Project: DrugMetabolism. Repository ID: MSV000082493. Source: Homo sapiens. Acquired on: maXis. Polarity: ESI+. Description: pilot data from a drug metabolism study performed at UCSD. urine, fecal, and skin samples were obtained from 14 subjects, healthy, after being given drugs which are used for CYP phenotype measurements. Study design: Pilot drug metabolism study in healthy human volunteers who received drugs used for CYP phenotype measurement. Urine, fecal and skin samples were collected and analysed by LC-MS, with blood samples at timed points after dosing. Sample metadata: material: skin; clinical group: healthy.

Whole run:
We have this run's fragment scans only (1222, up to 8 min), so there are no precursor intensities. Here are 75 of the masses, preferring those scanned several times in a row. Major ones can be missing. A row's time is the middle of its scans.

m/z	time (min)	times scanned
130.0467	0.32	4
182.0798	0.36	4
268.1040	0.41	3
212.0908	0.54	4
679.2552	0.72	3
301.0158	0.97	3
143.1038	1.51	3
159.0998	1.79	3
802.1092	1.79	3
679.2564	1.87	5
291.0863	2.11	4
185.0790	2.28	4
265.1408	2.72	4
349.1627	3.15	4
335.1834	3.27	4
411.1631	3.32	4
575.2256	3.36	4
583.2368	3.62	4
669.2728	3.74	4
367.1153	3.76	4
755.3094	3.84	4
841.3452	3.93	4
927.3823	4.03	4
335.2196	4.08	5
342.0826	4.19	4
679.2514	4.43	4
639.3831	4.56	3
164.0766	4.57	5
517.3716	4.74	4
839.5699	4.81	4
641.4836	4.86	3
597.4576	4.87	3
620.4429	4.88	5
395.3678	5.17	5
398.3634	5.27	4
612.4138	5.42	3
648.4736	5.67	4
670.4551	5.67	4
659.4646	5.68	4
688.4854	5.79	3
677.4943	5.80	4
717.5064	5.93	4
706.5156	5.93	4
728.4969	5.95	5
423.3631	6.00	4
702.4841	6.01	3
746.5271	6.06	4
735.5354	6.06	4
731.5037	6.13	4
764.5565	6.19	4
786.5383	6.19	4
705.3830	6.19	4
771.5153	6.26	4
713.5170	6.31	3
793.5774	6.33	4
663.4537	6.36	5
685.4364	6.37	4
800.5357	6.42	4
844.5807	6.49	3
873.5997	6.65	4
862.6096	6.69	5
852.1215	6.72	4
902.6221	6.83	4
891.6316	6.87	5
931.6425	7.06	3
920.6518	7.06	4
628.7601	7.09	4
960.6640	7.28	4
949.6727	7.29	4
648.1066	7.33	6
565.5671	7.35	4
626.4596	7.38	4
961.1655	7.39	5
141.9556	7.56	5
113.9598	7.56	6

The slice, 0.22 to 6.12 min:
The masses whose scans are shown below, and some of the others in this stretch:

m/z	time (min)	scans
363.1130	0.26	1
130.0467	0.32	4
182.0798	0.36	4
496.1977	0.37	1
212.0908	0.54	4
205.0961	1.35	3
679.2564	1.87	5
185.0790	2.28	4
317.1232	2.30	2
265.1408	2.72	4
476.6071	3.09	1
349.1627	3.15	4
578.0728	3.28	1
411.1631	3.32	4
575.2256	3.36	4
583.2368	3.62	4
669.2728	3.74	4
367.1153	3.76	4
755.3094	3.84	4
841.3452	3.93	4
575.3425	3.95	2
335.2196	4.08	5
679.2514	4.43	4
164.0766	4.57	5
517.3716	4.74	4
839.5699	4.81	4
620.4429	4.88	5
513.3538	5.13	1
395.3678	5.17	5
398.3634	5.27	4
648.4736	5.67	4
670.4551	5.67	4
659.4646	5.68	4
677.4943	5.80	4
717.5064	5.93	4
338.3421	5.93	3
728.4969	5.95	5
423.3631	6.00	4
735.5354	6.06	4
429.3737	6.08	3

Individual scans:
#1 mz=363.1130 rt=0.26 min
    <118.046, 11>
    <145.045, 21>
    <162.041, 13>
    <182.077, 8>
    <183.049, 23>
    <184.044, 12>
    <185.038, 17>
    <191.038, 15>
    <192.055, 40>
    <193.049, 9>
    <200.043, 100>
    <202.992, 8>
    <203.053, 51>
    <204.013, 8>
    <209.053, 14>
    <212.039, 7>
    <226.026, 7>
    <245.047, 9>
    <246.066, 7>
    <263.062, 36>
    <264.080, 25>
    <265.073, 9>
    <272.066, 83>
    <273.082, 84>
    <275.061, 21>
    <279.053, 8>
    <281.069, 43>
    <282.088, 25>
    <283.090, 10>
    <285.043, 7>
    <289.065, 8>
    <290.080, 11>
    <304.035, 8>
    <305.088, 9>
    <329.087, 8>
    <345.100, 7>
Formula only (level 4): C14H12F2N8O2, [M+H]+.
Peak assignments: 345.100 = C14H11F2N8O+ loss of H2O; 329.087 = C13H10FN8O2+ loss of CH3F; 305.088 = C11H10FN8O2+ loss of C3H3F; 304.035 = C11H4F2N7O2+ loss of C3H9N; 290.080 = C11H9FN7O2+ loss of C3H4FN; 289.065 = C12H7F2N6O+ loss of C2H6N2O; 275.061 = C10H5F2N8+ loss of C4H8O2; 273.082 = C10H9N8O2+ loss of C4H4F2; 265.073 = C9H7F2N8+ loss of C5H6O2; 264.080 = C10H8F2N7+ loss of C4H5NO2; 245.047 = C11H6FN4O2+ loss of C3H7FN4; 191.038 = C5H5F2N4O2+ loss of C9H8N4; 118.046 = C5H6F2N+

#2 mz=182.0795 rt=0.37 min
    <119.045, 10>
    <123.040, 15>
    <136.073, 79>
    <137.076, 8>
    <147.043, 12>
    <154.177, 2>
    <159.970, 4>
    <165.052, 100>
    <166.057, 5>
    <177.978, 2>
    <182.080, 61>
Tyrosine, C9H11NO3, [M+H]+, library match (level 2). SMILES NC(Cc1ccc(O)cc1)C(=O)O. Class: Organic acids and derivatives / Carboxylic acids and derivatives.
Peak assignments: 182.080 = precursor; 165.052 = C9H9O3+ loss of NH3; 147.043 = C9H7O2+ loss of H2O + NH3

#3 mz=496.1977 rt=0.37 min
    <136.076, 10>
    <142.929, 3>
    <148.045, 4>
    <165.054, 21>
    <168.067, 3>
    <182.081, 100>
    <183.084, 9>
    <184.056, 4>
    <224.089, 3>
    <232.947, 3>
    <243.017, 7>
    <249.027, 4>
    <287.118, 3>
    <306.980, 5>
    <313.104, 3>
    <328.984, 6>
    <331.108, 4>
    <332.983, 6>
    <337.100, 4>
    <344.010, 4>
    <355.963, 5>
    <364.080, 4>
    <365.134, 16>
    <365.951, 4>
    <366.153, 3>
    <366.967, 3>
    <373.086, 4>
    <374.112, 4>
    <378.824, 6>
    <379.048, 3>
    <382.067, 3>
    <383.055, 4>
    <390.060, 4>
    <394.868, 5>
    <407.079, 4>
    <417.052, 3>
Tentative formulas, best first: C27H30NO8+, score 0.24.

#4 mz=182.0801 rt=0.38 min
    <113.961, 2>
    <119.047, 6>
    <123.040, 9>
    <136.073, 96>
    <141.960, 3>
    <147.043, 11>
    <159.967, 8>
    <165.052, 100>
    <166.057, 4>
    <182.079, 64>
C9H11NO3, seen as [M+H]+. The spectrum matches Tyrosine, NC(Cc1ccc(O)cc1)C(=O)O (MSI level 2).
Peak assignments: 182.079 = precursor; 165.052 = C9H9O3+ loss of NH3; 147.043 = C9H7O2+ loss of H2O + NH3

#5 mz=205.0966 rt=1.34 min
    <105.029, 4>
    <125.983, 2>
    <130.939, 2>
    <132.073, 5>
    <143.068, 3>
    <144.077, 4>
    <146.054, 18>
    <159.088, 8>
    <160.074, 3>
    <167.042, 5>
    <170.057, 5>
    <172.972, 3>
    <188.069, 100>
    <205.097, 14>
Tryptophan, C11H12N2O2, [M+H]+, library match (level 2). SMILES NC(Cc1c[nH]c2ccccc12)C(=O)O.
Peak assignments: 205.097 = precursor; 188.069 = C11H10NO2+ loss of NH3

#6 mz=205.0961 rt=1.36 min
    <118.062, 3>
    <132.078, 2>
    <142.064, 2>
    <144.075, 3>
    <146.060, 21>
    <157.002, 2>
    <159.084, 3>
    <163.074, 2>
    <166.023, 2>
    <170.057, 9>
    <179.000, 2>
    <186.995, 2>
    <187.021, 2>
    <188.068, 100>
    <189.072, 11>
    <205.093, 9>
[M+H]+, C11H12N2O2, NC(Cc1c[nH]c2ccccc12)C(=O)O, Tryptophan [level 2] The spectrum does not separate it from O=C(O)CNCc1c[nH]c2ccccc12.
Peak assignments: 188.068 = C11H10NO2+ loss of NH3; 146.060 = C9H8NO+ loss of C2H5NO

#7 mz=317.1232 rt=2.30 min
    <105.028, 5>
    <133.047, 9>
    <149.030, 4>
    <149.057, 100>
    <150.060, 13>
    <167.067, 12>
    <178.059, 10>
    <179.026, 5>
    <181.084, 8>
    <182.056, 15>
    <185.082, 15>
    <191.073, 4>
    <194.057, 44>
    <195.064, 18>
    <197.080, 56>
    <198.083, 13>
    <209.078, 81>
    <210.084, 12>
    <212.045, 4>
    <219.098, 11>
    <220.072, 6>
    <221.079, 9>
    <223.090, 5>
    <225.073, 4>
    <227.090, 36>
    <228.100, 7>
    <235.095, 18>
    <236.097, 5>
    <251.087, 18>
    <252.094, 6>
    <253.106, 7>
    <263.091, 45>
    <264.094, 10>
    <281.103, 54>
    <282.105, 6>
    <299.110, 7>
Composition C14H21O8+; not identified further. May be an in-source fragment.
Peak assignments: 299.110 = C14H19O7+ loss of H2O; 281.103 = C14H17O6+ loss of 2 H2O; 263.091 = C14H15O5+ loss of 3 H2O; 253.106 = C13H17O5+ loss of CH2O2 + H2O; 235.095 = C13H15O4+; 227.090 = C11H15O5+ loss of C3H6O3; 225.073 = C11H13O5+ loss of C3H8O3; 221.079 = C12H13O4+; 219.098 = C13H15O3+; 209.078 = C11H13O4+ loss of C3H8O4; 197.080 = C10H13O4+ loss of C4H8O4; 195.064 = C10H11O4+ loss of C4H10O4; 181.084 = C10H13O3+ loss of C4H8O5; 149.057 = C9H9O2+ loss of C5H12O6

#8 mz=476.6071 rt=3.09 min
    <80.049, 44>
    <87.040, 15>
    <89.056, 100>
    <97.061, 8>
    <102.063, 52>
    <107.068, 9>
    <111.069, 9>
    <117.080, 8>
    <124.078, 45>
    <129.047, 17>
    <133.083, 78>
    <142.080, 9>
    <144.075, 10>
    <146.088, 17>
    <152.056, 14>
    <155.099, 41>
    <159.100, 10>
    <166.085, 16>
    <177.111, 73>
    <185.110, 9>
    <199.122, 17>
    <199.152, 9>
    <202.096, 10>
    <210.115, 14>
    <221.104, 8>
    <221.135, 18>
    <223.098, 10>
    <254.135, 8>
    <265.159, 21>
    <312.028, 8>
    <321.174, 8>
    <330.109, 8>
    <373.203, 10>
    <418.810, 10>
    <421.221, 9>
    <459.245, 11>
Low-mass fragments fit 144.075 C5H10N3O2+, 107.068 C4H11O3+.

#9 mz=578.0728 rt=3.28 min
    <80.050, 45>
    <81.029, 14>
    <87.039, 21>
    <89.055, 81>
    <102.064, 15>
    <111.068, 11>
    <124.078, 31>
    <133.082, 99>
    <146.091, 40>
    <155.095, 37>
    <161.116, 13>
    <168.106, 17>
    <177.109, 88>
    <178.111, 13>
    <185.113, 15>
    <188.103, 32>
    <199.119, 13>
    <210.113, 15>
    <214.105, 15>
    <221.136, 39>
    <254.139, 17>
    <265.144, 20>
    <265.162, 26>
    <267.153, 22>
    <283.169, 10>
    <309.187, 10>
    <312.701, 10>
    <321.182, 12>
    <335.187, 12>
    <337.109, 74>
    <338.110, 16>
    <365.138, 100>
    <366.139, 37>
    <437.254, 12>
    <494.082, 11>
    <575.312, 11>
Low-mass fragments fit 102.064 C3H8N3O+, 80.050 C5H6N+.

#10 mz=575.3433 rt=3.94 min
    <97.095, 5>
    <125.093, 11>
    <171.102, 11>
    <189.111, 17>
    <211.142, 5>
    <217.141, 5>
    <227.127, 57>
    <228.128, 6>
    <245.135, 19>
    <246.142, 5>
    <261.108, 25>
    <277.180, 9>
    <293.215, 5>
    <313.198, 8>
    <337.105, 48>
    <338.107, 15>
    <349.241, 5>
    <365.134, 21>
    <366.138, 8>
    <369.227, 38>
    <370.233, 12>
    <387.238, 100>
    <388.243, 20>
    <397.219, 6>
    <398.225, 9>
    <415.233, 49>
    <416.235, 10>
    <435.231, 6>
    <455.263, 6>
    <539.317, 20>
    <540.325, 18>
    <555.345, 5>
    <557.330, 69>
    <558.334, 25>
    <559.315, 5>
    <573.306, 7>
C29H51O11+; most likely C29H50O11 as [M+H]+. No structure assigned. Class: Glycerolipids.
Peak assignments: 557.330 = C29H49O10+ loss of H2O; 539.317 = C29H47O9+ loss of 2 H2O; 455.263 = C24H39O8+ loss of C5H12O3; 415.233 = C21H35O8+ loss of C8H16O3; 397.219 = C21H33O7+ loss of C8H18O4; 387.238 = C20H35O7+ loss of C9H16O4; 369.227 = C20H33O6+; 313.198 = C17H29O5+; 277.180 = C17H25O3+; 245.135 = C12H21O5+; 227.127 = C12H19O4+; 217.141 = C11H21O4+; 189.111 = C9H17O4+; 171.102 = C9H15O3+

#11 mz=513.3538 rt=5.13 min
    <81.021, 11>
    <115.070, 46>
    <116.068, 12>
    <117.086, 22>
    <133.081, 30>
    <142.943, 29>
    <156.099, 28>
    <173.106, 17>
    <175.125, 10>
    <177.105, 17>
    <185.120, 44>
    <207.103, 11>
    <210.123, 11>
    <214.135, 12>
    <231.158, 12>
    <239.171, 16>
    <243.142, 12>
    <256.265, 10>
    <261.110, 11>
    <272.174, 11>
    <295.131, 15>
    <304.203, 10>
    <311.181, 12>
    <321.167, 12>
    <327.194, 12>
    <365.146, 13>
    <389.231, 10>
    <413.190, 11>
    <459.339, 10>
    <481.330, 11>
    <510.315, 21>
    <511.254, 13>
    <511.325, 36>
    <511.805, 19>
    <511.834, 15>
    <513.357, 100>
Tentative composition C30H50NaO5+. This scan alone may not settle the call. Much of the strong signal is not assigned to this ion.

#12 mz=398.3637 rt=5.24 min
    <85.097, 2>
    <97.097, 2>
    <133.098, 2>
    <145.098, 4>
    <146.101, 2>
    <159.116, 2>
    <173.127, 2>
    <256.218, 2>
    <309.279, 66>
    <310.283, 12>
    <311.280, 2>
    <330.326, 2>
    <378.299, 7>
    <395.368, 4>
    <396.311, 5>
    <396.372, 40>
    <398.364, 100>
Composition C24H48NO3+; not identified further. Class: Fatty Acyls.
Structure candidates for C24H48NO3 [M]+, most likely first: CCCCCCCCC=CCCCCCCCC(=O)OCC[N+](C)(C)CCO (17%); other (83%)
Peak assignments: 398.364 = precursor; 309.279 = C20H37O2+ loss of C4H11NO

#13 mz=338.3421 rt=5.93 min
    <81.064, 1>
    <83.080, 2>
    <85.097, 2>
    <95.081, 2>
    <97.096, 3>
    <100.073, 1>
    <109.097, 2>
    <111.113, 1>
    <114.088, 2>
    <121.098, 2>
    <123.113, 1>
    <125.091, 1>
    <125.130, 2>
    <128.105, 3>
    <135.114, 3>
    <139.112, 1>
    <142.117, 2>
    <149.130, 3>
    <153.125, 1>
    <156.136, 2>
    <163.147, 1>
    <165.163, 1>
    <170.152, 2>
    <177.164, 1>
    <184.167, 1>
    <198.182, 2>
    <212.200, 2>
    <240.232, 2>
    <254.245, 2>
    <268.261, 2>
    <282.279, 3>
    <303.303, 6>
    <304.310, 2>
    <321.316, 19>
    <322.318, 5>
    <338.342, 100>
Lipid FA 22:1 amide (C22H43NO, [M+H]+); chains and positions are not fixed.
Peak assignments: 338.342 = precursor; 321.316 = C22H41O+ loss of NH3; 303.303 = C22H39+ loss of H2O + NH3; 282.279 = C18H36NO+ loss of C4H8; 268.261 = C17H34NO+ loss of C5H10; 254.245 = C16H32NO+ loss of C6H12; 240.232 = C15H30NO+ loss of C7H14; 212.200 = C13H26NO+ loss of C9H18; 184.167 = C11H22NO+ loss of C11H22; 177.164 = C13H21+; 170.152 = C10H20NO+ loss of C12H24; 165.163 = C12H21+ loss of C10H23NO; 163.147 = C12H19+; 156.136 = C9H18NO+ loss of C13H26; 149.130 = C11H17+; 139.112 = C9H15O+ loss of C13H29N; 128.105 = C7H14NO+

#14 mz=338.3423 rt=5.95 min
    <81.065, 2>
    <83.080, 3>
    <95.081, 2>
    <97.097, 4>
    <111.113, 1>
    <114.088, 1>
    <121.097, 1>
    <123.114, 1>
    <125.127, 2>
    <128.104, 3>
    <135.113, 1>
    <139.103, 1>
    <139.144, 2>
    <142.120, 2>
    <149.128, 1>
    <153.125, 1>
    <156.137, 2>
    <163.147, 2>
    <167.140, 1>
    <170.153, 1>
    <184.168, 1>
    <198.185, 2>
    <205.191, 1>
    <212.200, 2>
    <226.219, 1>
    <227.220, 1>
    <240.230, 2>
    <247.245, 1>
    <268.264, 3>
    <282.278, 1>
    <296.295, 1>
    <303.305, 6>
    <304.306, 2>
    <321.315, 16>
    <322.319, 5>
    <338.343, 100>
C22H44NO+; most likely C22H43NO as [M+H]+. No structure assigned. Class: Fatty Acyls.
Peak assignments: 338.343 = precursor; 321.315 = C22H41O+ loss of NH3; 303.305 = C22H39+ loss of H2O + NH3; 296.295 = C19H38NO+ loss of C3H6; 282.278 = C18H36NO+ loss of C4H8; 268.264 = C17H34NO+ loss of C5H10; 240.230 = C15H30NO+ loss of C7H14; 212.200 = C13H26NO+ loss of C9H18; 198.185 = C12H24NO+ loss of C10H20; 184.168 = C11H22NO+ loss of C11H22; 170.153 = C10H20NO+ loss of C12H24; 163.147 = C12H19+; 156.137 = C9H18NO+ loss of C13H26; 153.125 = C10H17O+ loss of C12H27N

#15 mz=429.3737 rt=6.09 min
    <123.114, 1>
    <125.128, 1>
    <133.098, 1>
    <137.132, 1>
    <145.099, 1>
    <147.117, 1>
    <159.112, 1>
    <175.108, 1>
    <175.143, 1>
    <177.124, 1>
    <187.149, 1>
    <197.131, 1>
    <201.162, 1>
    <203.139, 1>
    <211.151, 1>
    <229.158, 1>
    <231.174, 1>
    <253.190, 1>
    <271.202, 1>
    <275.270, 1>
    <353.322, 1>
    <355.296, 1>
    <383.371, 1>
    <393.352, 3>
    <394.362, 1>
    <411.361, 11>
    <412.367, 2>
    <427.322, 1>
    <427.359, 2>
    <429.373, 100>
Composition C29H49O2+; not identified further.
Peak assignments: 429.373 = precursor; 411.361 = C29H47O+ loss of H2O; 393.352 = C29H45+ loss of 2 H2O; 355.296 = C25H39O+ loss of C4H10O; 353.322 = C26H41+ loss of C3H8O2; 275.270 = C20H35+ loss of C9H14O2; 271.202 = C19H27O+ loss of C10H22O; 231.174 = C16H23O+ loss of C13H26O; 229.158 = C16H21O+; 201.162 = C15H21+; 197.131 = C15H17+; 187.149 = C14H19+; 147.117 = C11H15+; 145.099 = C11H13+; 137.132 = C10H17+

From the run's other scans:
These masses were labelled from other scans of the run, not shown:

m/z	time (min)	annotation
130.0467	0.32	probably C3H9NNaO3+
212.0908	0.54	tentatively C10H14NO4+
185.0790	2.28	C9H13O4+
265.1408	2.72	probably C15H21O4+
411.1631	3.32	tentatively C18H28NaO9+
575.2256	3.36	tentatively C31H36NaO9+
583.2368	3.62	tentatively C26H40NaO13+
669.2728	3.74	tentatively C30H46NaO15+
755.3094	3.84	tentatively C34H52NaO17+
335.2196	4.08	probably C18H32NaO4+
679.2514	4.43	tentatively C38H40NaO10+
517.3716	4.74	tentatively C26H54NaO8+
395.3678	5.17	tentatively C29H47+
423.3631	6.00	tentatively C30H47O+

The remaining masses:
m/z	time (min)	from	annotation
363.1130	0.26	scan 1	probably C14H12F2N8O2 [M+H]+
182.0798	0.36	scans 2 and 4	putatively Tyrosine, C9H11NO3 [M+H]+
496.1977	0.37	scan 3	unassigned
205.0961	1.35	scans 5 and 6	putatively Tryptophan, C11H12N2O2 [M+H]+
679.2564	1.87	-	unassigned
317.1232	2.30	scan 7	C14H21O8+
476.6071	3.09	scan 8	unassigned
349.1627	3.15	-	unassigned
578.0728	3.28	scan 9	unassigned
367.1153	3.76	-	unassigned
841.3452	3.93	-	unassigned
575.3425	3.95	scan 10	probably C29H50O11 [M+H]+
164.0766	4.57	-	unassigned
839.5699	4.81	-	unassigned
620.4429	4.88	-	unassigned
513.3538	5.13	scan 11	tentatively C30H50NaO5+ (the spectrum may be mixed)
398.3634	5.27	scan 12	C24H48NO3+
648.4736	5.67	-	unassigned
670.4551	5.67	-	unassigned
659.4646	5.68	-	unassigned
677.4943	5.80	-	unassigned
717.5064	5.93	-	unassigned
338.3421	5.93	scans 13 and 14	FA 22:1 amide, C22H43NO [M+H]+, usually a lab contaminant
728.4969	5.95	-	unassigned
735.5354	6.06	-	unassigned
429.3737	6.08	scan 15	C29H49O2+